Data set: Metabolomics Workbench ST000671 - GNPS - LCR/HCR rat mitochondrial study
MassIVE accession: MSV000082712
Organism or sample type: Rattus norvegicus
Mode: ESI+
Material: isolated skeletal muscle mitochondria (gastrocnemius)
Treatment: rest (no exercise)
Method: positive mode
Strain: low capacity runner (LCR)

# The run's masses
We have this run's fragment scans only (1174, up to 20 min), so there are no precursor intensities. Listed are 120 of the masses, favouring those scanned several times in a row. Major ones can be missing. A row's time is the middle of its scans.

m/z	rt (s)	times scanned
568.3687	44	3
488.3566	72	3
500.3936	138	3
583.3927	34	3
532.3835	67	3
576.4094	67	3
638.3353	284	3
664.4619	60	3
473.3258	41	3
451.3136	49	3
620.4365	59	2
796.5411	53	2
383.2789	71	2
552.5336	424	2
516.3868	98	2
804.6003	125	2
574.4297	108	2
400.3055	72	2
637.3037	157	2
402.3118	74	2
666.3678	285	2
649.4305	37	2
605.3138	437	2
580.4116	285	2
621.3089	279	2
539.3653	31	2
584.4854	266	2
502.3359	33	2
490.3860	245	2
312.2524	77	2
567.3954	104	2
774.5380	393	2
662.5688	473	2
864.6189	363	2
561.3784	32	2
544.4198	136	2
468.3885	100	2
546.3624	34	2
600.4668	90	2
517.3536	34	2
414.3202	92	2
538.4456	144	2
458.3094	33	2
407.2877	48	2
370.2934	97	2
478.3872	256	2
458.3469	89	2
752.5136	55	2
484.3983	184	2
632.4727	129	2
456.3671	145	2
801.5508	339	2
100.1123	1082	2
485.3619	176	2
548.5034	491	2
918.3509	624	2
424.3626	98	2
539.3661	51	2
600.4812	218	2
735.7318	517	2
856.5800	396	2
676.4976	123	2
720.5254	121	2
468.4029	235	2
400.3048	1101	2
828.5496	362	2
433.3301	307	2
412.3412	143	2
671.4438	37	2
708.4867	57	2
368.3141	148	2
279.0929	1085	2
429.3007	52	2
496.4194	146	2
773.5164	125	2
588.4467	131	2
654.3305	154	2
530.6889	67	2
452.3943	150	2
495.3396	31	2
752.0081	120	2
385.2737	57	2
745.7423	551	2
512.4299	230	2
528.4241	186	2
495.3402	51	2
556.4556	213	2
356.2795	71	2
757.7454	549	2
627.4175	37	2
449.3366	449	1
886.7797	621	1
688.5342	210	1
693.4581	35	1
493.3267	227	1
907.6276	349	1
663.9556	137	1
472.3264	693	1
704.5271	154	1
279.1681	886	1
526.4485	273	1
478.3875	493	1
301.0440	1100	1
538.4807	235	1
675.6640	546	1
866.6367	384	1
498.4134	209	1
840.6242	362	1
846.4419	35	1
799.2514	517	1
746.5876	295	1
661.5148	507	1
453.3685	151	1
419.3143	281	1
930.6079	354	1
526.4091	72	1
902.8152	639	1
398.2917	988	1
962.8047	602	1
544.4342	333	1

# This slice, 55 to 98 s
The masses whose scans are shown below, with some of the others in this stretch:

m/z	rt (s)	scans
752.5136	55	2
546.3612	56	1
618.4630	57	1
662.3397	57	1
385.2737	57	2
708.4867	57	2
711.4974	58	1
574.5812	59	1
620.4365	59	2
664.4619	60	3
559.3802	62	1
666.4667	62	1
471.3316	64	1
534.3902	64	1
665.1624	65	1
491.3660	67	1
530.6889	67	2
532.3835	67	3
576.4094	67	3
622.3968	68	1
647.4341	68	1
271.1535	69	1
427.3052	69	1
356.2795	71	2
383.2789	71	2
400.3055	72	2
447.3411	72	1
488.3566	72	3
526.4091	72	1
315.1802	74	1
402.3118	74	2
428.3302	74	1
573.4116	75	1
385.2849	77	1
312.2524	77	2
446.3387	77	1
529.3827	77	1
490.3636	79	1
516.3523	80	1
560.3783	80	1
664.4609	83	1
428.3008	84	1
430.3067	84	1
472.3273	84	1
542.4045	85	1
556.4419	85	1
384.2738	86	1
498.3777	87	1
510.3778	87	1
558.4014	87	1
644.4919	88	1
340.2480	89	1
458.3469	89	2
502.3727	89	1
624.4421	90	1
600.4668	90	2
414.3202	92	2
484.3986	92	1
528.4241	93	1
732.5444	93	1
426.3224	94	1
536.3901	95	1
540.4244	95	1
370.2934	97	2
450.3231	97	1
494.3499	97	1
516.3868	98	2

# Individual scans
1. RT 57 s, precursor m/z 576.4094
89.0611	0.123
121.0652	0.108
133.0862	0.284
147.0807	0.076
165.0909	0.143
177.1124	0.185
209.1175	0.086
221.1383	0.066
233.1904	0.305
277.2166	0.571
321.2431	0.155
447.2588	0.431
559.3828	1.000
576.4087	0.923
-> [M+NH4]+ of C30H54O9, probably Anapoe-X-114, CC(C)(C)CC(C)(C)c1ccc(OCCOCCOCCOCCOCCOCCOCCOCCO)cc1. Likely class: Benzene and substituted derivatives.
Peaks:
- m/z 576.4087 C30H58NO9+ precursor
- m/z 559.3828 C30H55O9+ (NH3 lost)
- m/z 447.2588 C22H39O9+
- m/z 277.2166 C18H29O2+
- m/z 233.1904 C16H25O+
- m/z 221.1383 C10H21O5+
- m/z 209.1175 C12H17O3+
- m/z 177.1124 C8H17O4+
- m/z 165.0909 C10H13O2+
- m/z 147.0807 C10H11O+
- m/z 133.0862 C6H13O3+
- m/z 121.0652 C8H9O+
Ranked candidates for C30H54O9 [M+NH4]+:
- Anapoe-X-114, CC(C)(C)CC(C)(C)c1ccc(OCCOCCOCCOCCOCCOCCOCCOCCO)cc1, p=72%
- CCCCCCCCc1ccc(OCCOCCOCCOCCOCCOCCOCCOCCO)cc1, p=4%
- something else, p=24%

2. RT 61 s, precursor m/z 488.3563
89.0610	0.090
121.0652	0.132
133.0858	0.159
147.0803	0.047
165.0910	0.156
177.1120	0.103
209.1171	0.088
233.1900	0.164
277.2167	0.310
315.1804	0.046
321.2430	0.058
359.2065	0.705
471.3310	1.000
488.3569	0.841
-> [M+NH4]+ of C26H46O7; a weak lead is CC(C)(C)CC(C)(C)c1ccc(OCCOCCOCCOCCOCCOCCO)cc1 or something close to it. Likely class: Benzene and substituted derivatives.
Peaks:
- m/z 488.3569 C26H50NO7+ precursor
- m/z 471.3310 C26H47O7+ (NH3 lost)
- m/z 359.2065 C18H31O7+
- m/z 315.1804 C16H27O6+
- m/z 233.1900 C16H25O+
- m/z 209.1171 C12H17O3+
- m/z 165.0910 C10H13O2+
- m/z 147.0803 C10H11O+
- m/z 121.0652 C8H9O+
Ranked candidates for C26H46O7 [M+NH4]+:
- CC(C)(C)CC(C)(C)c1ccc(OCCOCCOCCOCCOCCOCCO)cc1, p=46%
- something else, p=54%

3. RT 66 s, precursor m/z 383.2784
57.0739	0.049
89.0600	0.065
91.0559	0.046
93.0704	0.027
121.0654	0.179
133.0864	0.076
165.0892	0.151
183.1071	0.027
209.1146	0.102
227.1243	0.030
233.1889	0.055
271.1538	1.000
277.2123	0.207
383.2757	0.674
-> Formula candidates: C22H39O5+ 0.68. Top candidate: [M+H]+ of C22H38O5. Assuming C22H39O5+: assigned ions: 271.1538 C14H23O5+, 233.1889 C16H25O+, 121.0654 C8H9O+.

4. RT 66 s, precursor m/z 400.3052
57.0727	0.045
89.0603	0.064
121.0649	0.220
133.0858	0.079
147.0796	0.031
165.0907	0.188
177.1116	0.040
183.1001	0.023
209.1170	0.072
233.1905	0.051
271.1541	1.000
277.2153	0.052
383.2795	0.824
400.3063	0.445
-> [M+NH4]+ of C22H38O5; a weak lead is Triton X-45(n=4), CC(C)(C)CC(C)(C)c1ccc(OCCOCCOCCOCCO)cc1 or something close to it.
Peaks:
- m/z 400.3063 C22H42NO5+ precursor
- m/z 383.2795 C22H39O5+ (NH3 lost)
- m/z 271.1541 C14H23O5+
- m/z 209.1170 C12H17O3+
- m/z 165.0907 C10H13O2+
- m/z 121.0649 C8H9O+
Ranked candidates for C22H38O5 [M+NH4]+:
- Triton X-45(n=4), CC(C)(C)CC(C)(C)c1ccc(OCCOCCOCCOCCO)cc1, p=40%
- CCCCCC(C)(C)c1ccc(OCCOCCOCCOCCO)cc1, p=3%
- something else, p=57%

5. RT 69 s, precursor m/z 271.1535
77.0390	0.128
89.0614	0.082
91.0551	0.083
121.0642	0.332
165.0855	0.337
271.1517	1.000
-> Small ions: 91.0551 C7H7+, 77.0390 C6H5+.

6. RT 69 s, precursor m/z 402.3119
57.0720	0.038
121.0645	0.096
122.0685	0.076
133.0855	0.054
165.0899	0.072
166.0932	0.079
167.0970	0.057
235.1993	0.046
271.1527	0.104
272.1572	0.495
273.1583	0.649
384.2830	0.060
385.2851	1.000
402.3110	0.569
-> Ion formula probably C24H40N3O2+.

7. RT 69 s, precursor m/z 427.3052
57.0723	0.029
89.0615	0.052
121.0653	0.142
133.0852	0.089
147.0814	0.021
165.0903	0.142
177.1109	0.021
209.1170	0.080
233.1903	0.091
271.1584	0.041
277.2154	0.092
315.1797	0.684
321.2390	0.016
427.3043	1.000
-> [M+H]+ of C24H42O6, probably CC(C)(C)CC(C)(C)c1ccc(OCCOCCOCCOCCOCCO)cc1. Likely class: Benzene and substituted derivatives.
Peaks:
- m/z 427.3043 C24H43O6+ precursor
- m/z 315.1797 C16H27O6+
- m/z 277.2154 C18H29O2+
- m/z 233.1903 C16H25O+
- m/z 209.1170 C12H17O3+
- m/z 165.0903 C10H13O2+
- m/z 121.0653 C8H9O+
Ranked candidates for C24H42O6 [M+H]+:
- CC(C)(C)CC(C)(C)c1ccc(OCCOCCOCCOCCOCCO)cc1, p=71%
- something else, p=29%

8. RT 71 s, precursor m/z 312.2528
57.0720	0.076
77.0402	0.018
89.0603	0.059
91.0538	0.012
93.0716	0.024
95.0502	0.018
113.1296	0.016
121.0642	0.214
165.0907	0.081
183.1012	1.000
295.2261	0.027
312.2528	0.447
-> [M+NH4]+ of C18H30O3, probably NP-40, CC(C)(C)CC(C)(C)c1ccc(OCCOCCO)cc1.
Peaks:
- m/z 312.2528 C18H34NO3+ precursor
- m/z 183.1012 C10H15O3+
- m/z 165.0907 C10H13O2+
- m/z 121.0642 C8H9O+
Ranked candidates for C18H30O3 [M+NH4]+:
- NP-40, CC(C)(C)CC(C)(C)c1ccc(OCCOCCO)cc1, p=75%
- something else, p=25%

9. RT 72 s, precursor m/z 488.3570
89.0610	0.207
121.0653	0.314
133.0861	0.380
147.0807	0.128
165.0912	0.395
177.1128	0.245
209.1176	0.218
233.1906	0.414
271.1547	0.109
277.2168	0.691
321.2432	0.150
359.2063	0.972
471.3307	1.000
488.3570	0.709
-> [M+NH4]+ of C26H46O7; a weak lead is CC(C)(C)CC(C)(C)c1ccc(OCCOCCOCCOCCOCCOCCO)cc1 or something close to it. Likely class: Benzene and substituted derivatives.
Peaks:
- m/z 488.3570 C26H50NO7+ precursor
- m/z 471.3307 C26H47O7+ (NH3 lost)
- m/z 359.2063 C18H31O7+
- m/z 271.1547 C14H23O5+
- m/z 233.1906 C16H25O+
- m/z 209.1176 C12H17O3+
- m/z 165.0912 C10H13O2+
- m/z 147.0807 C10H11O+
- m/z 121.0653 C8H9O+
Ranked candidates for C26H46O7 [M+NH4]+:
- CC(C)(C)CC(C)(C)c1ccc(OCCOCCOCCOCCOCCOCCO)cc1, p=45%
- something else, p=55%

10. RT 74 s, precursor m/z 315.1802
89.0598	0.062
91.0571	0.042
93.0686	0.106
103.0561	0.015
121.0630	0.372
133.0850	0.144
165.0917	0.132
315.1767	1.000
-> Small ions: 165.0917 C10H13O2+, 89.0598 C4H9O2+.

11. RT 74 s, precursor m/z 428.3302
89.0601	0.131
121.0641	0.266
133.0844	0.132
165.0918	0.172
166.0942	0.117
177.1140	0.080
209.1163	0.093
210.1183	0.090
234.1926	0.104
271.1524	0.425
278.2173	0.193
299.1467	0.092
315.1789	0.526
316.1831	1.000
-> Small ions: 165.0918 C10H13O2+, 89.0601 C4H9O2+.

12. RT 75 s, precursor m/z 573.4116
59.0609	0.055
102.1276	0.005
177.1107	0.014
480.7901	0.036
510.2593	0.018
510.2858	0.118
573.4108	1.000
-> Ion formula probably C30H57N2O8+. Another ion of the same compound would help confirm this.

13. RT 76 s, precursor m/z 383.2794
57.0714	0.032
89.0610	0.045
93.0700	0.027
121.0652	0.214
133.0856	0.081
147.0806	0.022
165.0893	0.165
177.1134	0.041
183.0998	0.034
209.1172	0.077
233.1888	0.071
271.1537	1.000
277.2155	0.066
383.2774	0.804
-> Comes out with scan 4, and the two masses fit one molecule, C22H38O5, as [M+NH4]+ there and [M+H]+ here. [M+H]+ of C22H38O5, probably Triton X-45(n=4), CC(C)(C)CC(C)(C)c1ccc(OCCOCCOCCOCCO)cc1.
Peaks:
- m/z 383.2774 C22H39O5+ precursor
- m/z 277.2155 C18H29O2+
- m/z 271.1537 C14H23O5+
- m/z 209.1172 C12H17O3+
- m/z 121.0652 C8H9O+
Ranked candidates for C22H38O5 [M+H]+:
- Triton X-45(n=4), CC(C)(C)CC(C)(C)c1ccc(OCCOCCOCCOCCO)cc1, p=75%
- something else, p=25%

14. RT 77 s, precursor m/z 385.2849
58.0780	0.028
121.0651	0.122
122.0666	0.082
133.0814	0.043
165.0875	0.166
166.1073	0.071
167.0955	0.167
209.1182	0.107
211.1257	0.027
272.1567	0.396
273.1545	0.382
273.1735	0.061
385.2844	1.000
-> Ion formula probably C22H39O5+. The selected precursor is its M+2 isotope peak.

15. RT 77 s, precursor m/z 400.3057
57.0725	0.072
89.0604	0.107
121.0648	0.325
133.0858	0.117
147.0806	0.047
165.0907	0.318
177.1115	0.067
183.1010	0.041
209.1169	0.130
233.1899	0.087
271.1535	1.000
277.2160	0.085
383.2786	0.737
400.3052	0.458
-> Appears at about the same time as scan 13, and the two masses fit one molecule, C22H38O5, as [M+H]+ there and [M+NH4]+ here. [M+NH4]+ of C22H38O5; a weak lead is Triton X-45(n=4), CC(C)(C)CC(C)(C)c1ccc(OCCOCCOCCOCCO)cc1 or something close to it. Likely class: Benzene and substituted derivatives.
Peaks:
- m/z 400.3052 C22H42NO5+ precursor
- m/z 383.2786 C22H39O5+ (NH3 lost)
- m/z 271.1535 C14H23O5+
- m/z 209.1169 C12H17O3+
- m/z 183.1010 C10H15O3+
- m/z 165.0907 C10H13O2+
- m/z 147.0806 C10H11O+
- m/z 121.0648 C8H9O+
Ranked candidates for C22H38O5 [M+NH4]+:
- Triton X-45(n=4), CC(C)(C)CC(C)(C)c1ccc(OCCOCCOCCOCCO)cc1, p=40%
- CCCCCC(C)(C)c1ccc(OCCOCCOCCOCCO)cc1, p=3%
- something else, p=57%

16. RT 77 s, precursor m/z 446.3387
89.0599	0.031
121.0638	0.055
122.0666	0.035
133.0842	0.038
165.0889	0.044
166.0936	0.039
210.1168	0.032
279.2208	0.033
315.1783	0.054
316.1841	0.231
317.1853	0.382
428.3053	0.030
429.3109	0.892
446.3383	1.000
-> Formula candidates: C26H44N3O3+ 0.26.

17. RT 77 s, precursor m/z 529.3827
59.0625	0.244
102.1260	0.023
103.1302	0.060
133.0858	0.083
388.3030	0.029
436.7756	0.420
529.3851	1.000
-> Ion formula probably C28H53N2O7+. Another ion of the same compound would help confirm this.

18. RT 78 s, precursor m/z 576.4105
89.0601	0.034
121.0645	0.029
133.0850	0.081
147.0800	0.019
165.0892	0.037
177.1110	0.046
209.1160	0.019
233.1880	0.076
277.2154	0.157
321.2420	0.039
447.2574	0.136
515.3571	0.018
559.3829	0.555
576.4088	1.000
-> [M+NH4]+ of C30H54O9, probably Anapoe-X-114, CC(C)(C)CC(C)(C)c1ccc(OCCOCCOCCOCCOCCOCCOCCOCCO)cc1.
Peaks:
- m/z 576.4088 C30H58NO9+ precursor
- m/z 559.3829 C30H55O9+ (NH3 lost)
- m/z 447.2574 C22H39O9+
- m/z 277.2154 C18H29O2+
- m/z 121.0645 C8H9O+
- m/z 89.0601 C4H9O2+
Ranked candidates for C30H54O9 [M+NH4]+:
- Anapoe-X-114, CC(C)(C)CC(C)(C)c1ccc(OCCOCCOCCOCCOCCOCCOCCOCCO)cc1, p=73%
- CCCCCCCCc1ccc(OCCOCCOCCOCCOCCOCCOCCOCCO)cc1, p=4%
- something else, p=23%

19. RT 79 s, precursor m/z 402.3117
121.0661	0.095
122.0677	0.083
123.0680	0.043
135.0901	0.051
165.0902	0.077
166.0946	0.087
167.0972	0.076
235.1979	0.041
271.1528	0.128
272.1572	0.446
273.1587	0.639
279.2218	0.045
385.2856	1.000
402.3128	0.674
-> Ion formula probably C22H42NO5+. The selected precursor is its M+2 isotope peak.

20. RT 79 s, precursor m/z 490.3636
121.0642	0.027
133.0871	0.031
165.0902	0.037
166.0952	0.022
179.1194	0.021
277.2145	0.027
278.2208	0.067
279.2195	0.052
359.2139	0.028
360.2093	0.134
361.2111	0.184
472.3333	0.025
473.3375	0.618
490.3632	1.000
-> Ion formula probably C26H50NO7+. The selected precursor is its M+2 isotope peak.

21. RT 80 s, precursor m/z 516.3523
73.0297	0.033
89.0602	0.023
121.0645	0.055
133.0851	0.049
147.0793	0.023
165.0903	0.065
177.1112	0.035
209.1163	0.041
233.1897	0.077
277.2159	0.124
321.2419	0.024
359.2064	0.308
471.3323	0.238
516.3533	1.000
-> Ion formula probably C27H50NO8+.
Peaks:
- m/z 516.3533 C27H50NO8+ precursor
- m/z 471.3323 C26H47O7+ (CH3NO lost)
- m/z 359.2064 C18H31O7+
- m/z 321.2419 C20H33O3+
- m/z 277.2159 C18H29O2+
- m/z 233.1897 C16H25O+
- m/z 209.1163 C12H17O3+
- m/z 165.0903 C10H13O2+
- m/z 121.0645 C8H9O+
Ranked candidates for C27H46O8 [M+NH4]+:
- CC(C)(C)CC(C)(C)c1ccc(OCCOCCOCCOCCOCCOCCOC=O)cc1 (in silico), p=17%
- something else, p=83%

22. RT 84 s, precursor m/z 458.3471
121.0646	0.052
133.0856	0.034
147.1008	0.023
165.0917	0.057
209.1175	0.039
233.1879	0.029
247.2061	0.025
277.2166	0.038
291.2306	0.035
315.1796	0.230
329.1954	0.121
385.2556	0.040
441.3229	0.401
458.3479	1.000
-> Tentatively COCCOCCOCCOCCOCCOc1ccc(C(C)(C)CC(C)(C)C)cc1 (C25H44O6, [M+NH4]+). Likely class: Benzene and substituted derivatives.
Peaks:
- m/z 458.3479 C25H48NO6+ precursor
- m/z 441.3229 C25H45O6+ (NH3 lost)
- m/z 329.1954 C17H29O6+
- m/z 315.1796 C16H27O6+
- m/z 247.2061 C17H27O+
- m/z 209.1175 C12H17O3+
- m/z 165.0917 C10H13O2+
- m/z 147.1008 C7H15O3+
- m/z 121.0646 C8H9O+
Ranked candidates for C25H44O6 [M+NH4]+:
- COCCOCCOCCOCCOCCOc1ccc(C(C)(C)CC(C)(C)C)cc1, p=56%
- CCCCCCC(C)(C)c1ccc(OCCOCCOCCOCCOCCO)cc1, p=4%
- CCC(C)(C)CC(C)(C)c1ccc(OCCOCCOCCOCCOCCO)cc1 (in silico), p=3%
- something else, p=37%

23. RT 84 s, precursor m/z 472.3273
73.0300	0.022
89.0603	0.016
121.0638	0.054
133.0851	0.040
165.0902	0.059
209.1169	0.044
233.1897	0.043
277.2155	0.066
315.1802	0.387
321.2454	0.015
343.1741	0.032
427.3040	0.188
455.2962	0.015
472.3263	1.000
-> Likely formula C25H42O7 ([M+NH4]+, ion C25H46NO7+). Likely class: Benzene and substituted derivatives.
Peaks:
- m/z 472.3263 C25H46NO7+ precursor
- m/z 427.3040 C24H43O6+ (CH3NO lost)
- m/z 343.1741 C17H27O7+
- m/z 315.1802 C16H27O6+
- m/z 277.2155 C18H29O2+
- m/z 233.1897 C16H25O+
- m/z 209.1169 C12H17O3+
- m/z 165.0902 C10H13O2+
Ranked candidates for C25H42O7 [M+NH4]+:
- CC(C)(C)CC(C)(C)c1ccc(OCCOCCOCCOCCOCCOC=O)cc1 (in silico), p=19%
- CCCCCCCCOCCOCCOCCOCCOCCOc1ccc(C=O)cc1, p=3%
- something else, p=78%

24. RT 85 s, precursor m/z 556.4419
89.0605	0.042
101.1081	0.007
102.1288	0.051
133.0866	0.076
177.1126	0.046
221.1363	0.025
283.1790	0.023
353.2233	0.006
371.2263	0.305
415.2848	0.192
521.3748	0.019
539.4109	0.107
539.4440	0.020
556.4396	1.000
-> Small ions: 133.0866 C6H13O3+, 89.0605 C4H9O2+.

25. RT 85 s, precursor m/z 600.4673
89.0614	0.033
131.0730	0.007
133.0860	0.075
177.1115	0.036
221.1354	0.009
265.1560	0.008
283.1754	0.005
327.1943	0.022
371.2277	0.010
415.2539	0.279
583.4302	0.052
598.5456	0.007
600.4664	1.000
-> [M+NH4]+ of C30H62O10; a weak lead is Polidocanol, CCCCCCCCCCCCOCCOCCOCCOCCOCCOCCOCCOCCOCCO or something close to it. Likely class: Organooxygen compounds.
Peaks:
- m/z 600.4664 C30H66NO10+ precursor
- m/z 415.2539 C18H39O10+
- m/z 177.1115 C8H17O4+
- m/z 133.0860 C6H13O3+

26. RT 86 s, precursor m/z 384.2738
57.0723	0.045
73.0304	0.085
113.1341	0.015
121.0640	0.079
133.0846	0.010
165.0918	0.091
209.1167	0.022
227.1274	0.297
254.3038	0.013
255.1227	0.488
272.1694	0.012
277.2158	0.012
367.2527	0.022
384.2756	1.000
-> Formula candidates: C21H38NO5+ 0.78. Assuming C21H38NO5+: assigned product ions: 255.1227 C13H19O5+, 227.1274 C12H19O4+, 209.1167 C12H17O3+, 165.0918 C10H13O2+, 121.0640 C8H9O+.

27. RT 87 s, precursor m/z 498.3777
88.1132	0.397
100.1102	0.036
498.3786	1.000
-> Ion formula probably C28H52NO6+. Another ion of the same compound would help confirm this.

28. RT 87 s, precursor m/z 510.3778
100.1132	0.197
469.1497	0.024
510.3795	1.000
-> Ion formula probably C30H48N5O2+. This scan alone may not settle the call.

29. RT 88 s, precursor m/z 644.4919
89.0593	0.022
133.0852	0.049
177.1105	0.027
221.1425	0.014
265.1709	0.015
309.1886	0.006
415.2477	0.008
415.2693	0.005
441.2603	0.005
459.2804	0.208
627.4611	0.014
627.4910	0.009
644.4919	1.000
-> Ion formula probably C32H70NO11+. This spectrum alone may not be enough to confirm it.
Peaks:
- m/z 644.4919 C32H70NO11+ precursor
- m/z 459.2804 C20H43O11+
- m/z 133.0852 C6H13O3+
- m/z 89.0593 C4H9O2+
Ranked candidates for C32H66O11 [M+NH4]+:
- CCCCCCCCCCCCOCCOCCOCCOCCOCCOCCOCCOCCOCCOCCO, p=36%
- something else, p=64%

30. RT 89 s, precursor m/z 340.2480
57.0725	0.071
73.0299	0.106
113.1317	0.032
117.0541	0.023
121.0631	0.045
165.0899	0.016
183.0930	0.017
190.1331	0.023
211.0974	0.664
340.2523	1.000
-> Formula candidates: C19H34NO4+ 0.63. Assuming C19H34NO4+: fragment formulas: 211.0974 C11H15O4+, 113.1317 C8H17+.

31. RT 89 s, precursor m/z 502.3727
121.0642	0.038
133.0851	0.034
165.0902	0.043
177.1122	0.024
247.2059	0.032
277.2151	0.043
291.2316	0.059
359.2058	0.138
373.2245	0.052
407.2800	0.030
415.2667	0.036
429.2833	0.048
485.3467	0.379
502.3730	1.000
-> Likely formula C27H48O7 ([M+NH4]+, ion C27H52NO7+). Likely class: Benzene and substituted derivatives.
Peaks:
- m/z 502.3730 C27H52NO7+ precursor
- m/z 485.3467 C27H49O7+ (NH3 lost)
- m/z 429.2833 C23H41O7+ (C4H11N lost)
- m/z 407.2800 C24H39O5+
- m/z 359.2058 C18H31O7+
- m/z 247.2059 C17H27O+
- m/z 165.0902 C10H13O2+
- m/z 121.0642 C8H9O+
Ranked candidates for C27H48O7 [M+NH4]+:
- CCCCCCC(C)(C)c1ccc(OCCOCCOCCOCCOCCOCCO)cc1, p=13%
- CCCCCCCCCc1ccc(OCCOCCOCCOCCOCCOCCO)cc1, p=12%
- something else, p=75%

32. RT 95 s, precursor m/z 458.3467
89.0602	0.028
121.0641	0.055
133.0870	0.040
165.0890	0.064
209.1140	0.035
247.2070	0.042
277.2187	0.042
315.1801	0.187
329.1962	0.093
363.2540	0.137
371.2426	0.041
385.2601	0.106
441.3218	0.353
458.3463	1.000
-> Tentatively COCCOCCOCCOCCOCCOc1ccc(C(C)(C)CC(C)(C)C)cc1 (C25H44O6, [M+NH4]+). Likely class: Benzene and substituted derivatives.
Peaks:
- m/z 458.3463 C25H48NO6+ precursor
- m/z 441.3218 C25H45O6+ (NH3 lost)
- m/z 385.2601 C21H37O6+ (C4H11N lost)
- m/z 371.2426 C20H35O6+ (C5H13N lost)
- m/z 363.2540 C22H35O4+
- m/z 329.1962 C17H29O6+
- m/z 315.1801 C16H27O6+
- m/z 247.2070 C17H27O+
- m/z 121.0641 C8H9O+
Ranked candidates for C25H44O6 [M+NH4]+:
- COCCOCCOCCOCCOCCOc1ccc(C(C)(C)CC(C)(C)C)cc1, p=55%
- CCCCCCC(C)(C)c1ccc(OCCOCCOCCOCCOCCO)cc1, p=4%
- CCC(C)(C)CC(C)(C)c1ccc(OCCOCCOCCOCCOCCO)cc1 (in silico), p=3%
- something else, p=38%

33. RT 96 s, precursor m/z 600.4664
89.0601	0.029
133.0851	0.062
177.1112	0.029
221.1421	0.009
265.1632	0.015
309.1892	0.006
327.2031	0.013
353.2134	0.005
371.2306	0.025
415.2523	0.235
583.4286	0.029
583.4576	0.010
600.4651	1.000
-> [M+NH4]+ of C30H62O10; a weak lead is Polidocanol, CCCCCCCCCCCCOCCOCCOCCOCCOCCOCCOCCOCCOCCO or something close to it. Likely class: Organooxygen compounds.
Peaks:
- m/z 600.4651 C30H66NO10+ precursor
- m/z 415.2523 C18H39O10+
- m/z 327.2031 C14H31O8+
- m/z 133.0851 C6H13O3+
- m/z 89.0601 C4H9O2+

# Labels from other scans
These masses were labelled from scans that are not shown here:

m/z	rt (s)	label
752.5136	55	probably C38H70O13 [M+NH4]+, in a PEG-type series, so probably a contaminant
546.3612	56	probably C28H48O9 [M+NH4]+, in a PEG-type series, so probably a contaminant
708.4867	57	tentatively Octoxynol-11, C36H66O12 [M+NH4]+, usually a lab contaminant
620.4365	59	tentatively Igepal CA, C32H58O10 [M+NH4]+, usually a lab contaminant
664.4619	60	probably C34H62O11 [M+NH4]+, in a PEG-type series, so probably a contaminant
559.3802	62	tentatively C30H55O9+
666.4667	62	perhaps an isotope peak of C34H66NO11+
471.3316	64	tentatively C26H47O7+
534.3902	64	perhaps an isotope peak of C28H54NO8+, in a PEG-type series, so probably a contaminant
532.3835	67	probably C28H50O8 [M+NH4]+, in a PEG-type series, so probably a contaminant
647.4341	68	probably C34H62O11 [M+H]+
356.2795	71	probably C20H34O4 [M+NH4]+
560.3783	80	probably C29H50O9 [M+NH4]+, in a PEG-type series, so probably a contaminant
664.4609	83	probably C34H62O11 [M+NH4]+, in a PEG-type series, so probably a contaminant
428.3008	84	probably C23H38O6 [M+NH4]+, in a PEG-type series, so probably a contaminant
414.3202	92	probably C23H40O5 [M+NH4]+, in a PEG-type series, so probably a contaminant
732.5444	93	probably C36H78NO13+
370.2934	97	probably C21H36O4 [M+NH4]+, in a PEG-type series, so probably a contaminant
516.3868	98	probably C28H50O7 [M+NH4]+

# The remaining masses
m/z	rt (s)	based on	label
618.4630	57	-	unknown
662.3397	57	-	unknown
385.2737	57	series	likely an ethoxylated polymer, one of a series with steps of C2H4O
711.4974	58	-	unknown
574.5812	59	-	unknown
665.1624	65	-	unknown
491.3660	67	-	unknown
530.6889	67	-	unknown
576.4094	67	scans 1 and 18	likely Anapoe-X-114, C30H54O9 [M+NH4]+, usually a lab contaminant
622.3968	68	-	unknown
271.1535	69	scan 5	unknown
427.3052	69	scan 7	likely CC(C)(C)CC(C)(C)c1ccc(OCCOCCOCCOCCOCCO)cc1, C24H42O6 [M+H]+, usually a lab contaminant
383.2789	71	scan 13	likely Triton X-45(n=4), C22H38O5 [M+H]+, usually a lab contaminant
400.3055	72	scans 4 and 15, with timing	probably [M+NH4]+ of the molecule that gives 383.2789 (likely Triton X-45(n=4)), usually a lab contaminant
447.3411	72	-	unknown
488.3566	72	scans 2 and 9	tentatively CC(C)(C)CC(C)(C)c1ccc(OCCOCCOCCOCCOCCOCCO)cc1 or an isomer, C26H46O7 [M+NH4]+, usually a lab contaminant
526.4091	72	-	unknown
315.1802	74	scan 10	unknown
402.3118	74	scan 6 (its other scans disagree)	tentatively C24H40N3O2+
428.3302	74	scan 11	unknown
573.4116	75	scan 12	tentatively C30H57N2O8+
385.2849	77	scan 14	perhaps an isotope peak of C22H39O5+
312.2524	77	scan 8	likely NP-40, C18H30O3 [M+NH4]+, usually a lab contaminant
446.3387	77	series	likely an ethoxylated polymer, one of a series with steps of C2H4O
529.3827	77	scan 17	tentatively C28H53N2O7+
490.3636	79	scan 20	perhaps an isotope peak of C26H50NO7+, in a PEG-type series, so probably a contaminant
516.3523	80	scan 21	tentatively C27H50NO8+, in a PEG-type series, so probably a contaminant
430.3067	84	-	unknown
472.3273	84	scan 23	probably C25H42O7 [M+NH4]+, in a PEG-type series, so probably a contaminant
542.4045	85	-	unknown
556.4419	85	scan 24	unknown
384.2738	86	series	likely an ethoxylated polymer, one of a series with steps of C2H4O
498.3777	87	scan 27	tentatively C28H52NO6+
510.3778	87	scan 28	tentatively C30H48N5O2+
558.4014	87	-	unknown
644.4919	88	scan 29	tentatively C32H70NO11+
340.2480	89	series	likely an ethoxylated polymer, one of a series with steps of C2H4O
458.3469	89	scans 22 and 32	tentatively COCCOCCOCCOCCOCCOc1ccc(C(C)(C)CC(C)(C)C)cc1, C25H44O6 [M+NH4]+, usually a lab contaminant
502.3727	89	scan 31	probably C27H48O7 [M+NH4]+, in a PEG-type series, so probably a contaminant
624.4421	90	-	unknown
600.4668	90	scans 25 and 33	tentatively Polidocanol or an isomer, C30H62O10 [M+NH4]+, usually a lab contaminant
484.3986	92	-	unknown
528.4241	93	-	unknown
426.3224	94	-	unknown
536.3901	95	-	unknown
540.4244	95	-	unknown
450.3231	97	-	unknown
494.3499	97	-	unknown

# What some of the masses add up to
- At 71 s, 2 masses probably come from one molecule, likely Triton X-45(n=4) (C22H38O5), usually a lab contaminant: 383.2789 [M+H]+ and 400.3055 [M+NH4]+.